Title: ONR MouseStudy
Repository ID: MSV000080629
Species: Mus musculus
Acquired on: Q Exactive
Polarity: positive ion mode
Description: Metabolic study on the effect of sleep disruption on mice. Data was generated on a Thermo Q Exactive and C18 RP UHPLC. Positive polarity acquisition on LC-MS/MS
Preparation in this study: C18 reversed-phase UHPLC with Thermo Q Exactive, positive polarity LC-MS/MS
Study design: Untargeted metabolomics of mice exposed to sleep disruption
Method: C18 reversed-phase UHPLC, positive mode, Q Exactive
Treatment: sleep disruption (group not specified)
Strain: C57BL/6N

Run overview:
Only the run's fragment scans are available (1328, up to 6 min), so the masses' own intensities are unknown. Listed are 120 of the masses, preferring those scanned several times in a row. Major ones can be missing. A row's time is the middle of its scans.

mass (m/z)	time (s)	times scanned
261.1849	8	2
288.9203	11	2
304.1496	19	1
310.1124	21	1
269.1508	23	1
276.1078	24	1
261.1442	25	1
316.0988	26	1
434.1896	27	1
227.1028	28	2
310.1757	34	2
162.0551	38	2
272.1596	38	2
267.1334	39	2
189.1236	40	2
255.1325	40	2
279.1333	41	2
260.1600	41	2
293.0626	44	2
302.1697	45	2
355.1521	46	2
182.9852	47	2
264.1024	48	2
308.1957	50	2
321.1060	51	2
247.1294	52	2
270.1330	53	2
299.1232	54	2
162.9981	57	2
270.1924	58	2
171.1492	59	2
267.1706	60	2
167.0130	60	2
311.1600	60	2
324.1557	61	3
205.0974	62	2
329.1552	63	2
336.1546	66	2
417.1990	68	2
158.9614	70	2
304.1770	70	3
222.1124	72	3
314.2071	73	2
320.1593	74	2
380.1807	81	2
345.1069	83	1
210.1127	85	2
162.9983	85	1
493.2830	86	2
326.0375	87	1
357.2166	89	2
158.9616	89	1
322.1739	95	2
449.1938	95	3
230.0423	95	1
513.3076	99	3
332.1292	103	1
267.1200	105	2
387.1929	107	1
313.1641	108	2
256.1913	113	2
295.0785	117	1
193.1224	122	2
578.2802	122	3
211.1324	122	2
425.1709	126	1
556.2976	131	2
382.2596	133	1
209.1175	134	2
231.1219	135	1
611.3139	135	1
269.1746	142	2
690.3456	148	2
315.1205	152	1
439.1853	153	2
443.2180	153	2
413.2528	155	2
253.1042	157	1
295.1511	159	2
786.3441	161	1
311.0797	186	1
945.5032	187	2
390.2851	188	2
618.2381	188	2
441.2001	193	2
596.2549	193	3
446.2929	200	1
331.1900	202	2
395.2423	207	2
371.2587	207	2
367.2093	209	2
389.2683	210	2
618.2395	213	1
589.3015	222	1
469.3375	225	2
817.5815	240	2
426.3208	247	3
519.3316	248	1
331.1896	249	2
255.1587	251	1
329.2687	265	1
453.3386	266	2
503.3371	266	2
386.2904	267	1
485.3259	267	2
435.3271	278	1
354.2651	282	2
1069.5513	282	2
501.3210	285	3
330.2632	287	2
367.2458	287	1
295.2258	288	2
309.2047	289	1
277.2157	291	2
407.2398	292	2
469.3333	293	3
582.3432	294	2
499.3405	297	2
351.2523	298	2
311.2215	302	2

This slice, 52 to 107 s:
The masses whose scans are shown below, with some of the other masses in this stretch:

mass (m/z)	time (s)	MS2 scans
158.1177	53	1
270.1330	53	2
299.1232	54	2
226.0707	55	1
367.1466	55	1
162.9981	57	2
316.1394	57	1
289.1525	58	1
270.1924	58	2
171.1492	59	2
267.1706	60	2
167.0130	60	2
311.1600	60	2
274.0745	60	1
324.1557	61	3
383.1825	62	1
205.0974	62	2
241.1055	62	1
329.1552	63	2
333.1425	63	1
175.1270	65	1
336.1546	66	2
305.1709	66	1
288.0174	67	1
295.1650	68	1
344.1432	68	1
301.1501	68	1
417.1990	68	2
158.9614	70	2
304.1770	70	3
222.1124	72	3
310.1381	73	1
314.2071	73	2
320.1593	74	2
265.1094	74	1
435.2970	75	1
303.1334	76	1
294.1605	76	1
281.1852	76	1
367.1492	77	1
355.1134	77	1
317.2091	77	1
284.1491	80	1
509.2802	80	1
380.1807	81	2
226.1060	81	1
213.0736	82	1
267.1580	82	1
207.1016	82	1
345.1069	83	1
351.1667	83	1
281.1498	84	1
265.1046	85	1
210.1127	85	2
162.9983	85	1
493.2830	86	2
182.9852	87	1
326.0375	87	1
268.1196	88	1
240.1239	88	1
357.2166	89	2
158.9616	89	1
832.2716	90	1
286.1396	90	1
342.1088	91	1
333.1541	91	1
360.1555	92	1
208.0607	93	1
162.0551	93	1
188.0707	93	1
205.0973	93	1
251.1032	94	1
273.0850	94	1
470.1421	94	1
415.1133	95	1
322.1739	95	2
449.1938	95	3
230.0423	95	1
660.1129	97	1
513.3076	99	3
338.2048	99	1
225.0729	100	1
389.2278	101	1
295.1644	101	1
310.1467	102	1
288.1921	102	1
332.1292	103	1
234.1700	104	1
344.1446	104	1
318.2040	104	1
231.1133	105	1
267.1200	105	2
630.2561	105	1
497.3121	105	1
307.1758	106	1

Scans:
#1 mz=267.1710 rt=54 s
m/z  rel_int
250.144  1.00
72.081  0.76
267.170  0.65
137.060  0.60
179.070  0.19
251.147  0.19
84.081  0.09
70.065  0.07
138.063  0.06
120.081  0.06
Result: Likely COc1cc(CCC(=O)NCCCCN)ccc1O (C14H22N2O3, [M+H]+). Estimated probability 0.75. Class: Phenols.
Fragment ions: 70.065 C4H8N+ loss of C10H15NO3; 72.081 C4H10N+ (*CCCCN); 84.081 C5H10N+ loss of C9H13NO3; 120.081 C8H10N+ loss of C6H13NO3; 137.060 C8H9O2+ (*Cc1ccc(O)c(OC)c1); 179.070 C10H11O3+ (*C(=O)CCc1ccc(O)c(OC)c1); 250.144 C14H20NO3+ loss of NH3; 267.170 C14H23N2O3+ precursor
Candidates for C14H22N2O3 [M+H]+, with the chance of each: COc1cc(CCC(=O)NCCCCN)ccc1O: 75%; not listed: 25%

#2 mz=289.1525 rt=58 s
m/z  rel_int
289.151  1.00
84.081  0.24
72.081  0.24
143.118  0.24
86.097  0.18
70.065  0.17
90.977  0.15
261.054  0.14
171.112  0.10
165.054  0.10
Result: Elutes with scan 1, and together they fit one molecule, C14H22N2O3, as [M+H]+ there and [M+Na]+ here. The ion is then C14H22N2NaO3+.
Fragment ions: 70.065 C4H8N+; 72.081 C4H10N+; 84.081 C5H10N+; 86.097 C5H12N+; 143.118 C7H15N2O+ loss of C7H7NaO2; 165.054 C9H9O3+ loss of C5H13N2Na; 171.112 C8H15N2O2+ loss of C6H7NaO; 289.151 C14H22N2NaO3+ precursor

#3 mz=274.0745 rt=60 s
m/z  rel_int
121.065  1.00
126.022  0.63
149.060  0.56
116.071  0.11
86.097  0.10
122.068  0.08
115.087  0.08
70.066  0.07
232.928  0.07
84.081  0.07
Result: C11H16NO5S+; most likely C11H15NO5S as [M+H]+. No structure assigned. Estimated probability 1.00. Class: Fatty Acyls.
Fragment ions: 70.066 C4H8N+; 84.081 C5H10N+ loss of C6H6O5S; 86.097 C5H12N+ loss of C6H4O5S; 116.071 C5H10NO2+ loss of C6H6O3S; 121.065 C8H9O+ loss of C3H7NO4S; 126.022 C2H8NO3S+ loss of C9H8O2; 149.060 C9H9O2+ loss of C2H7NO3S
Candidates for C11H15NO5S [M+H]+, with the chance of each: O=C(CCc1cccc(O)c1)NCCS(=O)(=O)O (in silico): 19%; not listed: 81%

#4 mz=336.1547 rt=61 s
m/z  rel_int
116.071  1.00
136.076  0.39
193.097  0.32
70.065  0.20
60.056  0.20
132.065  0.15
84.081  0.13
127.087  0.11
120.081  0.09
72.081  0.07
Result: C16H22N3O5+; most likely C16H21N3O5 as [M+H]+. No structure assigned. Estimated probability 0.96. Class: Carboxylic acids and derivatives.
Fragment ions: 70.065 C4H8N+; 72.081 C4H10N+; 84.081 C5H10N+; 116.071 C5H10NO2+; 120.081 C8H10N+; 127.087 C6H11N2O+; 132.065 C5H10NO3+; 136.076 C8H10NO+; 193.097 C10H13N2O2+ loss of C6H9NO3
Candidates for C16H21N3O5 [M+H]+, with the chance of each: Gly-Tyr-Pro, NCC(=O)NC(Cc1ccc(O)cc1)C(=O)N1CCCC1C(=O)O: 48%; not listed: 52%

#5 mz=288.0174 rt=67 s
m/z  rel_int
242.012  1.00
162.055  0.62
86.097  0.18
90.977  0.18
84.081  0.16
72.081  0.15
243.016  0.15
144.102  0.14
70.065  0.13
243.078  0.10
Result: C10H10NO7S+; most likely C10H9NO7S as [M+H]+. No structure assigned. Estimated probability 0.94.
Fragment ions: 162.055 C9H8NO2+ loss of CH2O5S; 242.012 C9H8NO5S+ loss of CH2O2
Candidates for C10H9NO7S [M+H]+, with the chance of each: O=C(O)CC1C(=O)Nc2ccc(OS(=O)(=O)O)cc21 (in silico): 11%; not listed: 89%

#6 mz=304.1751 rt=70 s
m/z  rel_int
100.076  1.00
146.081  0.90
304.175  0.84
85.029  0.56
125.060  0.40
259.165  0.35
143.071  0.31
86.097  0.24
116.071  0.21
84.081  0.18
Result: [M+H]+ of CAR 7:1;O2, C14H25NO6 (rule-based lipid annotation).
Fragment ions: 84.081 C5H10N+; 85.029 C4H5O2+; 86.097 C5H12N+; 100.076 C5H10NO+; 116.071 C5H10NO2+ loss of C9H16O4; 125.060 C7H9O2+ loss of C7H17NO4; 143.071 C7H11O3+ loss of C7H15NO3; 146.081 C6H12NO3+ loss of C8H14O3; 304.175 C14H26NO6+ precursor

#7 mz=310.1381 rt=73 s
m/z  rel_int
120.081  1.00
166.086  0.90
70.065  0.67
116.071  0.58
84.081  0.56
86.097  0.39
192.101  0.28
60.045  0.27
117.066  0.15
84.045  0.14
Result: C14H20N3O5+; most likely C14H19N3O5 as [M+H]+. No structure assigned. Estimated probability 0.94.
Fragment ions: 60.045 C2H6NO+; 70.065 C4H8N+; 84.045 C4H6NO+; 84.081 C5H10N+; 86.097 C5H12N+; 116.071 C5H10NO2+ loss of C9H10N2O3; 117.066 C4H9N2O2+ loss of C10H11NO3; 120.081 C8H10N+ loss of C6H10N2O5; 166.086 C9H12NO2+ loss of C5H8N2O3; 192.101 C11H14NO2+ loss of C3H6N2O3
Candidates for C14H19N3O5 [M+H]+, with the chance of each: Ser-Gly-Phe, NC(CO)C(=O)NCC(=O)NC(Cc1ccccc1)C(=O)O: 10%; not listed: 90%

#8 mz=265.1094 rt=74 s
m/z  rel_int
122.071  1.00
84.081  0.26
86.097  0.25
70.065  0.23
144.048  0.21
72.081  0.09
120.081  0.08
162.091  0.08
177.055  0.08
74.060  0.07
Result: Small ions: 120.081 C8H10N+, 86.097 C5H12N+, 84.081 C5H10N+, 74.060 C3H8NO+, 72.081 C4H10N+, 70.065 C4H8N+. Commonly read as 86.097 (leucine or isoleucine immonium), 84.081 (lysine or pipecolate immonium), 70.065 (proline immonium), though other structures fit.

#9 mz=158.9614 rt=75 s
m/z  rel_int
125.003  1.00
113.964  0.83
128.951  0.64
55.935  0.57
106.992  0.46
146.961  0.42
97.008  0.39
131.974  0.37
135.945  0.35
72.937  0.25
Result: Reads as salt cluster ion. Estimated probability 0.80.

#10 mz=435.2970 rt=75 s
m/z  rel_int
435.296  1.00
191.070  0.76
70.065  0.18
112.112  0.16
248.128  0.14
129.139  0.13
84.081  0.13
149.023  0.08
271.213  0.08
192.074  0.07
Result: Tentative composition C23H39N4O4+. A better scan would help confirm this. Estimated probability 0.60.
Fragment ions: 70.065 C4H8N+; 84.081 C5H10N+; 112.112 C7H14N+; 129.139 C7H17N2+; 149.023 C8H5O3+; 191.070 C11H11O3+; 248.128 C14H18NO3+ loss of C9H21N3O; 271.213 C13H27N4O2+ loss of C10H12O2; 435.296 C23H39N4O4+ precursor

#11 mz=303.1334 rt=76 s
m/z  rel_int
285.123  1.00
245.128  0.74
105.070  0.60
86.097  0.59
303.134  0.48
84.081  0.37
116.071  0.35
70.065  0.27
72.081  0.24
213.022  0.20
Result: C16H19N2O4+; most likely C16H18N2O4 as [M+H]+. No structure assigned. Estimated probability 0.80.
Fragment ions: 70.065 C4H8N+; 72.081 C4H10N+; 84.081 C5H10N+; 86.097 C5H12N+; 105.070 C8H9+ loss of C8H10N2O4; 116.071 C5H10NO2+ loss of C11H9NO2; 245.128 C14H17N2O2+ loss of C2H2O2; 285.123 C16H17N2O3+ loss of H2O; 303.134 C16H19N2O4+ precursor

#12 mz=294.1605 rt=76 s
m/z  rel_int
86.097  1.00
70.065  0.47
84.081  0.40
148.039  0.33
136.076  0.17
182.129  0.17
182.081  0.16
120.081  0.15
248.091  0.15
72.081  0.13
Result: Small ions: 120.081 C8H10N+, 86.097 C5H12N+, 84.081 C5H10N+, 72.081 C4H10N+, 70.065 C4H8N+. Commonly read as 86.097 (leucine or isoleucine immonium), 84.081 (lysine or pipecolate immonium), 70.065 (proline immonium), though other structures fit.

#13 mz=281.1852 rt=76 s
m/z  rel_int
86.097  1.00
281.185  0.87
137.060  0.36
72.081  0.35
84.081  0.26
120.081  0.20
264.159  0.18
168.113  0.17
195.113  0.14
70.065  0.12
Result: C15H25N2O3+; most likely C15H24N2O3 as [M+H]+. No structure assigned. Estimated probability 0.93.
Fragment ions: 70.065 C4H8N+; 72.081 C4H10N+; 84.081 C5H10N+ loss of C10H15NO3; 86.097 C5H12N+ loss of C10H13NO3; 120.081 C8H10N+ loss of C7H15NO3; 137.060 C8H9O2+ loss of C7H16N2O; 195.113 C10H15N2O2+ loss of C5H10O; 264.159 C15H22NO3+ loss of NH3; 281.185 C15H25N2O3+ precursor
Candidates for C15H24N2O3 [M+H]+, with the chance of each: COc1cc(CCC(=O)NCCCCCN)ccc1O (in silico): 19%; not listed: 81%

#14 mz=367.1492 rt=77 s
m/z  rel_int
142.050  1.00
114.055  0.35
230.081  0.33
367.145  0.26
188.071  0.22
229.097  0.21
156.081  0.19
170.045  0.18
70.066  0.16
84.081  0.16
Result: C17H23N2O7+; most likely C17H22N2O7 as [M+H]+. No structure assigned. Estimated probability 0.72.
Fragment ions: 70.066 C4H8N+; 84.081 C5H10N+; 114.055 C5H8NO2+; 142.050 C6H8NO3+; 156.081 C11H10N+; 170.045 C7H8NO4+ loss of C10H15NO3; 188.071 C11H10NO2+ loss of C6H13NO5; 229.097 C13H13N2O2+ loss of C4H10O5; 230.081 C13H12NO3+ loss of C4H11NO4

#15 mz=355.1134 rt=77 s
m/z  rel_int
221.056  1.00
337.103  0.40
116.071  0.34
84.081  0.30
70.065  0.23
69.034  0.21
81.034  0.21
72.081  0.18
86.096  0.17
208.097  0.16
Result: C15H19N2O8+; most likely C15H18N2O8 as [M+H]+. No structure assigned. A better scan would help confirm this. Estimated probability 0.90.
Fragment ions: 69.034 C4H5O+; 70.065 C4H8N+; 72.081 C4H10N+; 81.034 C5H5O+; 84.081 C5H10N+; 86.096 C5H12N+; 116.071 C5H10NO2+; 208.097 C11H14NO3+ loss of C4H5NO5; 221.056 C10H9N2O4+ loss of C5H10O4; 337.103 C15H17N2O7+ loss of H2O

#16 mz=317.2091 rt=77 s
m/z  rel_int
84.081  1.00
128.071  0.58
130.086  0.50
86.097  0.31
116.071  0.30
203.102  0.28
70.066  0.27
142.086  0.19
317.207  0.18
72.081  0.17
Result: C15H29N2O5+; most likely C15H28N2O5 as [M+H]+. No structure assigned. Estimated probability 0.83. Class: Carboxylic acids and derivatives.
Fragment ions: 70.066 C4H8N+; 72.081 C4H10N+; 84.081 C5H10N+; 86.097 C5H12N+; 116.071 C5H10NO2+; 128.071 C6H10NO2+ loss of C9H19NO3; 130.086 C6H12NO2+ loss of C9H17NO3; 142.086 C7H12NO2+ loss of C8H17NO3; 203.102 C8H15N2O4+ loss of C7H14O; 317.207 C15H29N2O5+ precursor

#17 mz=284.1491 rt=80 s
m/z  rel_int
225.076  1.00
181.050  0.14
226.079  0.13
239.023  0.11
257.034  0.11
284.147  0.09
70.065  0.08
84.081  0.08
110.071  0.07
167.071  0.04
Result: C14H22NO5+; most likely C14H22NO5 as [M]+. No structure assigned. Estimated probability 0.93.
Fragment ions: 70.065 C4H8N+; 84.081 C5H10N+; 167.071 C9H11O3+ loss of C5H11NO2; 181.050 C9H9O4+ loss of C5H13NO; 225.076 C11H13O5+ loss of C3H9N; 284.147 C14H22NO5+ precursor
Candidates for C14H22NO5 [M]+, with the chance of each: COc1cc(C(=O)OCC[N+](C)(C)C)cc(OC)c1O (in silico): 21%; not listed: 79%

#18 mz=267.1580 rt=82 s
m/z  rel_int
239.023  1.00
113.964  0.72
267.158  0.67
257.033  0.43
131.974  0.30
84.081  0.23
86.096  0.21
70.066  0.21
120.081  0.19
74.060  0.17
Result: Small ions: 120.081 C8H10N+, 86.096 C5H12N+, 84.081 C5H10N+, 74.060 C3H8NO+, 70.066 C4H8N+. Commonly read as 120.081 (phenylalanine immonium), 86.096 (leucine or isoleucine immonium), 84.081 (lysine or pipecolate immonium), though other structures fit.

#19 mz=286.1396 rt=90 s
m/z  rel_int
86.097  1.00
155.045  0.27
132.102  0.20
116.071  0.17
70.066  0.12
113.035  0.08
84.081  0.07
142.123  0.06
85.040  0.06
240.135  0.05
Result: C12H20N3O5+; most likely C12H19N3O5 as [M+H]+. No structure assigned. Estimated probability 0.90. Class: Carboxylic acids and derivatives.
Fragment ions: 70.066 C4H8N+; 84.081 C5H10N+; 85.040 C3H5N2O+; 86.097 C5H12N+; 113.035 C4H5N2O2+ loss of C8H15NO3; 116.071 C5H10NO2+ loss of C7H10N2O3; 132.102 C6H14NO2+ loss of C6H6N2O3; 142.123 C8H16NO+ loss of C4H4N2O4; 155.045 C6H7N2O3+ loss of C6H13NO2; 240.135 C11H18N3O3+ loss of CH2O2
Candidates for C12H19N3O5 [M+H]+, with the chance of each: CC(C)CC(NC(=O)CCC1NC(=O)NC1=O)C(=O)O: 26%; not listed: 74%

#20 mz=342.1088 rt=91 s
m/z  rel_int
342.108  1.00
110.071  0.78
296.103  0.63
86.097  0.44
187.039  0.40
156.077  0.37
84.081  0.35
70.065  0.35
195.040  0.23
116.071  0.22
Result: C17H16N3O5+; most likely C17H15N3O5 as [M+H]+. No structure assigned. Estimated probability 0.72.
Fragment ions: 70.065 C4H8N+; 84.081 C5H10N+; 110.071 C5H8N3+; 116.071 C5H10NO2+; 156.077 C6H10N3O2+ loss of C11H6O3; 187.039 C11H7O3+ loss of C6H9N3O2; 195.040 C8H7N2O4+ loss of C9H9NO; 296.103 C16H14N3O3+ loss of CH2O2; 342.108 C17H16N3O5+ precursor

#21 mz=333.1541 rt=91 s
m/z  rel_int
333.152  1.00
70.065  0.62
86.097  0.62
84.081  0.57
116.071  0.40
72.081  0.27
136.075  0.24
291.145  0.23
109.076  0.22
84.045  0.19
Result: Neutral losses: C2H2O to 291.145. Small ions: 116.071 C5H10NO2+, 109.076 C6H9N2+, 86.097 C5H12N+, 84.081 C5H10N+, 84.045 C4H6NO+, 72.081 C4H10N+, 70.065 C4H8N+. Commonly read as 86.097 (leucine or isoleucine immonium), 84.081 (lysine or pipecolate immonium), 84.045 (glutamate or glutamine fragment), though other structures fit.

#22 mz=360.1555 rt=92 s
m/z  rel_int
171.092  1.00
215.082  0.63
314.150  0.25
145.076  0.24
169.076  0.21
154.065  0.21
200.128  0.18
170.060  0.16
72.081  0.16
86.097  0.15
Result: C18H22N3O5+; most likely C18H21N3O5 as [M+H]+. No structure assigned. Estimated probability 0.92.
Fragment ions: 72.081 C4H10N+; 86.097 C5H12N+; 145.076 C9H9N2+; 154.065 C11H8N+; 169.076 C11H9N2+ loss of C7H13NO5; 170.060 C11H8NO+ loss of C7H14N2O4; 171.092 C11H11N2+ loss of C7H11NO5; 200.128 C10H18NO3+ loss of C8H4N2O2; 215.082 C12H11N2O2+ loss of C6H11NO3; 314.150 C17H20N3O3+ loss of CH2O2
Candidates for C18H21N3O5 [M+H]+, with the chance of each: CC(C)C(NC(=O)C1Cc2c([nH]c3ccccc23)C(C(=O)O)N1)C(=O)O (in silico): 10%; not listed: 90%

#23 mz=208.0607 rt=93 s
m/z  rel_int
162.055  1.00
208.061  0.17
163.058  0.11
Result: C10H10NO4+; most likely C10H9NO4 as [M+H]+. No structure assigned. Estimated probability 0.94.
Fragment ions: 162.055 C9H8NO2+ loss of CH2O2; 208.061 C10H10NO4+ precursor

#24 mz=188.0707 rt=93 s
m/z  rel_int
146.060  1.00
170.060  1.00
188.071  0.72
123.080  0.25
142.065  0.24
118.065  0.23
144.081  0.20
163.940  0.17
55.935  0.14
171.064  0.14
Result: Ion formula C11H10NO2+; adduct and structure open. Estimated probability 0.98.
Fragment ions: 118.065 C8H8N+ loss of C3H2O2; 142.065 C10H8N+ loss of CH2O2; 144.081 C10H10N+ loss of CO2; 146.060 C9H8NO+ loss of C2H2O; 170.060 C11H8NO+ loss of H2O; 188.071 C11H10NO2+ precursor

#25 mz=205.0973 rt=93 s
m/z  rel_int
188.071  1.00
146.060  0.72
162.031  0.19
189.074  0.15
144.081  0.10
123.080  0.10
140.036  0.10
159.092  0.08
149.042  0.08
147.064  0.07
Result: Formula C11H12N2O2, ion [M+H]+. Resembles Tryptophan (NC(Cc1c[nH]c2ccccc12)C(=O)O) but not peak for peak; possibly an isomer. Ambiguous: O=C(O)CNCc1c[nH]c2ccccc12 fits too. Belongs to Indoles and derivatives.
Fragment ions: 144.081 C10H10N+ loss of CH3NO2; 146.060 C9H8NO+ loss of C2H5NO; 159.092 C10H11N2+ loss of CH2O2; 188.071 C11H10NO2+ loss of NH3

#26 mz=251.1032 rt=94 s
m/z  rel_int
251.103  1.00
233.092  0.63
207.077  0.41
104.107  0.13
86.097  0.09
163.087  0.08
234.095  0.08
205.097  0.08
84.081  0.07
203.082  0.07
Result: Ion formula C12H15N2O4+; adduct and structure open. Estimated probability 0.96.
Fragment ions: 84.081 C5H10N+ loss of C7H5NO4; 163.087 C9H11N2O+ loss of C3H4O3; 203.082 C11H11N2O2+ loss of CH4O2; 205.097 C11H13N2O2+ loss of CH2O2; 207.077 C10H11N2O3+ loss of C2H4O; 233.092 C12H13N2O3+ loss of H2O; 251.103 C12H15N2O4+ precursor

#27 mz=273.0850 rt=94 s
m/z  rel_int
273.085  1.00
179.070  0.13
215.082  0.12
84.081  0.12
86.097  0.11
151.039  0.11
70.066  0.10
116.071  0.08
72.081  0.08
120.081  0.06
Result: Ion formula C12H14N2NaO4+; adduct and structure open. This ion alone may not settle the call. Estimated probability 0.94.
Fragment ions: 70.066 C4H8N+; 72.081 C4H10N+; 84.081 C5H10N+ loss of C7H4NNaO4; 116.071 C5H10NO2+ loss of C7H4NNaO2; 120.081 C8H10N+ loss of C4H4NNaO4; 151.039 C8H7O3+ loss of C4H7N2NaO; 179.070 C10H11O3+ loss of C2H3N2NaO; 215.082 C12H11N2O2+; 273.085 C12H14N2NaO4+ precursor

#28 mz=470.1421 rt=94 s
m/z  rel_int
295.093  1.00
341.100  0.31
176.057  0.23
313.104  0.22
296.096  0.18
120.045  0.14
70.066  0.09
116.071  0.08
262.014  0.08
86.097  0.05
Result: C20H20N7O7+; most likely C20H19N7O7 as [M+H]+. No structure assigned. Estimated probability 0.99. Class: Carboxylic acids and derivatives.
Fragment ions: 70.066 C4H8N+; 86.097 C5H12N+; 116.071 C5H10NO2+; 120.045 C7H6NO+; 176.057 C7H6N5O+; 341.100 C15H13N6O4+ loss of C5H7NO3
Candidates for C20H19N7O7 [M+H]+, with the chance of each: N=c1nc(O)c2nc(CN(C=O)c3ccc(C(=O)NC(CCC(=O)O)C(=O)O)cc3)cnc2[nH]1: 45%; not listed: 55%

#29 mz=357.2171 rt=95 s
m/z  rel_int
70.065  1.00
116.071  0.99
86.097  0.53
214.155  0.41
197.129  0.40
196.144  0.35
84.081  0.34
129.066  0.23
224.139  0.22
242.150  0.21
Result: Small ions: 116.071 C5H10NO2+, 86.097 C5H12N+, 84.081 C5H10N+, 70.065 C4H8N+. Commonly read as 86.097 (leucine or isoleucine immonium), 84.081 (lysine or pipecolate immonium), 70.065 (proline immonium), though other structures fit.

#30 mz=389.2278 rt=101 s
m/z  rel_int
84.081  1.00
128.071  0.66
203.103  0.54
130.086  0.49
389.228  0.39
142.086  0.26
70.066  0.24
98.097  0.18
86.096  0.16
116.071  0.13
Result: C18H33N2O7+; most likely C18H32N2O7 as [M+H]+. No structure assigned. Estimated probability 0.95. Class: Carboxylic acids and derivatives.
Fragment ions: 70.066 C4H8N+; 84.081 C5H10N+; 86.096 C5H12N+; 98.097 C6H12N+; 116.071 C5H10NO2+; 128.071 C6H10NO2+; 130.086 C6H12NO2+; 142.086 C7H12NO2+; 203.103 C8H15N2O4+ loss of C10H18O3; 389.228 C18H33N2O7+ precursor

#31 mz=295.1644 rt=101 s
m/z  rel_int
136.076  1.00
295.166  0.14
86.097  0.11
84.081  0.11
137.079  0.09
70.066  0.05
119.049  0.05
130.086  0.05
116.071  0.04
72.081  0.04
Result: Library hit: H-Tyr-Leu-OH; C15H22N2O4; [M+H]+; CC(C)CC(NC(=O)C(N)Cc1ccc(O)cc1)C(=O)O. Alternative with the same formula: H-Tyr-Ile-OH (CCC(C)C(NC(=O)C(N)Cc1ccc(O)cc1)C(=O)O). Compound class: Organic acids and derivatives / Carboxylic acids and derivatives.
Fragment ions: 70.066 C4H8N+; 72.081 C4H10N+; 84.081 C5H10N+; 86.097 C5H12N+; 119.049 C8H7O+ loss of C7H16N2O3; 130.086 C6H12NO2+ loss of C9H11NO2; 136.076 C8H10NO+ loss of C7H13NO3; 295.166 C15H23N2O4+ precursor

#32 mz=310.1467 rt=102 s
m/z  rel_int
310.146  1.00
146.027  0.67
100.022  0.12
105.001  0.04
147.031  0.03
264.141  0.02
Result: C16H24NO3S+ fits the precursor's mass; [M+H]+ of C16H23NO3S. Structure not assigned.
Fragment ions: 100.022 C4H6NS+; 105.001 C3H5O2S+; 146.027 C5H8NO2S+ loss of C11H16O; 310.146 C16H24NO3S+ precursor

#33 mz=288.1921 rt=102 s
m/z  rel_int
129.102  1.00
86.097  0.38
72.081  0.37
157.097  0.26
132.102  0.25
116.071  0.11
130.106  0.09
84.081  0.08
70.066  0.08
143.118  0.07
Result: C13H26N3O4+; most likely C13H25N3O4 as [M+H]+. No structure assigned. Estimated probability 0.97. Class: Carboxylic acids and derivatives.
Fragment ions: 70.066 C4H8N+; 72.081 C4H10N+; 84.081 C5H10N+; 86.097 C5H12N+; 116.071 C5H10NO2+ loss of C8H16N2O2; 129.102 C6H13N2O+ loss of C7H13NO3; 132.102 C6H14NO2+ loss of C7H12N2O2; 143.118 C7H15N2O+ loss of C6H11NO3; 157.097 C7H13N2O2+ loss of C6H13NO2
Candidates for C13H25N3O4 [M+H]+, with the chance of each: Gly-Val-Leu, CC(C)CC(NC(=O)C(NC(=O)CN)C(C)C)C(=O)O: 32%; Gly-Val-Ile, CCC(C)C(NC(=O)C(NC(=O)CN)C(C)C)C(=O)O: 7%; not listed: 61%

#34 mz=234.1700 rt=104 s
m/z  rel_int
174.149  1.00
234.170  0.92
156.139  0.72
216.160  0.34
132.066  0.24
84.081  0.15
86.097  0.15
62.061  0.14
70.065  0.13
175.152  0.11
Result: C11H24NO4+; most likely C11H23NO4 as [M+H]+. No structure assigned. Estimated probability 0.98.
Fragment ions: 62.061 C2H8NO+ loss of C9H16O3; 70.065 C4H8N+ loss of C7H16O4; 84.081 C5H10N+ loss of C6H14O4; 86.097 C5H12N+ loss of C6H12O4; 132.066 C5H10NO3+ loss of C6H14O; 156.139 C9H18NO+ loss of C2H6O3; 174.149 C9H20NO2+ loss of C2H4O2; 216.160 C11H22NO3+ loss of H2O; 234.170 C11H24NO4+ precursor
Candidates for C11H23NO4 [M+H]+, with the chance of each: CCCCCC(O)C(CC(=O)O)NCCO (in silico): 11%; not listed: 89%

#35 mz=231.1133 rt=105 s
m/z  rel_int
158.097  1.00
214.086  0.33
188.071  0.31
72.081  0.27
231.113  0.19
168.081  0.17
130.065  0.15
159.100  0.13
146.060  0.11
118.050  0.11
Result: Tentative: Tetrahydroharman-3-carboxylic acid (C13H14N2O2, [M+H]+), CC1NC(C(=O)O)Cc2c1[nH]c1ccccc21, or a close isomer. Belongs to Alkaloids and derivatives / Harmala alkaloids.
Fragment ions: 130.065 C9H8N+ loss of C4H7NO2; 146.060 C9H8NO+ loss of C4H7NO; 158.097 C11H12N+ loss of C2H3NO2; 168.081 C12H10N+ loss of CH5NO2; 188.071 C11H10NO2+ loss of C2H5N; 214.086 C13H12NO2+ loss of NH3; 231.113 C13H15N2O2+ precursor

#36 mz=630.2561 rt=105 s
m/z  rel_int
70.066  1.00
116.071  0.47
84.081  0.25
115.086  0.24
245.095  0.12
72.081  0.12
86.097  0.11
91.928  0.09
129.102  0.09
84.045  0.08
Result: Small ions: 116.071 C5H10NO2+, 115.086 C5H11N2O+, 86.097 C5H12N+, 84.081 C5H10N+, 84.045 C4H6NO+, 72.081 C4H10N+, 70.066 C4H8N+. Commonly read as 84.081 (lysine or pipecolate immonium), 70.066 (proline immonium), though other structures fit.

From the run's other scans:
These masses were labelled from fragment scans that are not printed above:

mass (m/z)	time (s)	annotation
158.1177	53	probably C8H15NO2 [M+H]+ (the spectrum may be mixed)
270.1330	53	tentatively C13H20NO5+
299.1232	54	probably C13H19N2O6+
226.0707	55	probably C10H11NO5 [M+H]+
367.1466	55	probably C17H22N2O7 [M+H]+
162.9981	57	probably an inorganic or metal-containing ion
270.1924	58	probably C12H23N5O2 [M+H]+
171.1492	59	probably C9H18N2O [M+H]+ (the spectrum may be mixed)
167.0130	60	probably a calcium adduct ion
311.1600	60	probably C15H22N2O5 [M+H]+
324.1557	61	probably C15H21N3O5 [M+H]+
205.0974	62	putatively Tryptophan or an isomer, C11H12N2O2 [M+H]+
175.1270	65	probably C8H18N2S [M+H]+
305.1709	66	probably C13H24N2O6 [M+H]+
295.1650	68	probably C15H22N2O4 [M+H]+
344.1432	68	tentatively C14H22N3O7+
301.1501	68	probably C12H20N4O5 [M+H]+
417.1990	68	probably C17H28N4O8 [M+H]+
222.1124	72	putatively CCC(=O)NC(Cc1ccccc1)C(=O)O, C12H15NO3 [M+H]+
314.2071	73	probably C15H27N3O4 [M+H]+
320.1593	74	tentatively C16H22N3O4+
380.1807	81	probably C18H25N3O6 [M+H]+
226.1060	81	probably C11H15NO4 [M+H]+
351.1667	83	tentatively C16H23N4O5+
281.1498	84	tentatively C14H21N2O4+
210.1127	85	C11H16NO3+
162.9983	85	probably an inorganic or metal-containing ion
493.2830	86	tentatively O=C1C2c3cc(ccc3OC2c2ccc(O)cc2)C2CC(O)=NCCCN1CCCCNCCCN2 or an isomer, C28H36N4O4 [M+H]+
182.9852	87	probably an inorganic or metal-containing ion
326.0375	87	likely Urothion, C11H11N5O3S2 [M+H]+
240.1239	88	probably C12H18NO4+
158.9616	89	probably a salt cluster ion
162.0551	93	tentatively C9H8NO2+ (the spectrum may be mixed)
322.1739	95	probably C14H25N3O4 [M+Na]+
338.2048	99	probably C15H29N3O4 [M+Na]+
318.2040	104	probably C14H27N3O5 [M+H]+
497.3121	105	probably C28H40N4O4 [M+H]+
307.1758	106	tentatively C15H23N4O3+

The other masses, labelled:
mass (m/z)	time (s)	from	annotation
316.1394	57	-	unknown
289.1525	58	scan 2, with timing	probably [M+Na]+ of the molecule that gives 267.1706 (likely COc1cc(CCC(=O)NCCCCN)ccc1O)
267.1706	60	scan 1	likely COc1cc(CCC(=O)NCCCCN)ccc1O, C14H22N2O3 [M+H]+
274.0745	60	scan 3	probably C11H15NO5S [M+H]+
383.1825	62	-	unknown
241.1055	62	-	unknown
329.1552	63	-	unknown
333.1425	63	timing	probably [M+Na]+ of the molecule that gives 311.1600 (C15H22N2O5)
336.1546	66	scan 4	probably C16H21N3O5 [M+H]+
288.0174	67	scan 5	probably C10H9NO7S [M+H]+
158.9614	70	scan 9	probably a salt cluster ion
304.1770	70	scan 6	CAR 7:1;O2, C14H25NO6 [M+H]+
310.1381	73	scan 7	probably C14H19N3O5 [M+H]+
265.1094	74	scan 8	unknown
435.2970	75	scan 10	tentatively C23H39N4O4+
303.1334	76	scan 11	probably C16H18N2O4 [M+H]+
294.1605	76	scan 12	unknown
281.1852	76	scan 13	probably C15H24N2O3 [M+H]+
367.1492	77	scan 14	probably C17H22N2O7 [M+H]+
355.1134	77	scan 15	probably C15H18N2O8 [M+H]+
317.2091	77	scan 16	probably C15H28N2O5 [M+H]+
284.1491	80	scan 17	probably C14H22NO5 [M]+
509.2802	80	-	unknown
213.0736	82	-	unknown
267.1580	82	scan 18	unknown
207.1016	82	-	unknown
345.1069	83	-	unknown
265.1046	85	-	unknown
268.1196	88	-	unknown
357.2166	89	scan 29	unknown
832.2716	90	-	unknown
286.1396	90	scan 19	probably C12H19N3O5 [M+H]+
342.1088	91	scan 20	probably C17H15N3O5 [M+H]+
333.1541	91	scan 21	unknown
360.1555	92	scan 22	probably C18H21N3O5 [M+H]+
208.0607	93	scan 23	probably C10H9NO4 [M+H]+
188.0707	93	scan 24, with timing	probably [M+H-NH3]+ of the molecule that gives 205.0973 (tentatively Tryptophan or an isomer)
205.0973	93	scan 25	tentatively Tryptophan or an isomer, C11H12N2O2 [M+H]+
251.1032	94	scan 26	C12H15N2O4+
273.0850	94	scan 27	probably C12H14N2NaO4+
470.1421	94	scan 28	probably C20H19N7O7 [M+H]+
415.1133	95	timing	probably [2M+H]+ of the molecule that gives 208.0607 (C10H9NO4)
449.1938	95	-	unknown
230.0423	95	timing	probably [M+Na]+ of the molecule that gives 208.0607 (C10H9NO4)
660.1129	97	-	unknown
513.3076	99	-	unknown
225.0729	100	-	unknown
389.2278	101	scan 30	probably C18H32N2O7 [M+H]+
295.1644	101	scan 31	putatively H-Tyr-Leu-OH or an isomer, C15H22N2O4 [M+H]+
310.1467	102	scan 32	probably C16H23NO3S [M+H]+
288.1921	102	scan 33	probably C13H25N3O4 [M+H]+
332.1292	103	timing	probably [M+Na]+ of the molecule that gives 310.1467 (C16H23NO3S)
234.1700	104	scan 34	probably C11H23NO4 [M+H]+
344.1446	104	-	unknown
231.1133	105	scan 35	tentatively Tetrahydroharman-3-carboxylic acid or an isomer, C13H14N2O2 [M+H]+
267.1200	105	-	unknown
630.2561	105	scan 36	unknown

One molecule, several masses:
- At 60 s, 2 masses probably come from one molecule, likely COc1cc(CCC(=O)NCCCCN)ccc1O (C14H22N2O3): 267.1706 [M+H]+ and 289.1525 [M+Na]+.
- At 60 s, 2 masses probably come from one molecule, C15H22N2O5: 311.1600 [M+H]+ and 333.1425 [M+Na]+.
- At 93 s, 3 masses probably come from one molecule, C10H9NO4: 208.0607 [M+H]+, 230.0423 [M+Na]+ and 415.1133 [2M+H]+.
- At 93 s, 2 masses probably come from one molecule, tentatively Tryptophan or an isomer (C11H12N2O2): 205.0973 [M+H]+ and 188.0707 [M+H-NH3]+.
- At 102 s, 2 masses probably come from one molecule, C16H23NO3S: 310.1467 [M+H]+ and 332.1292 [M+Na]+.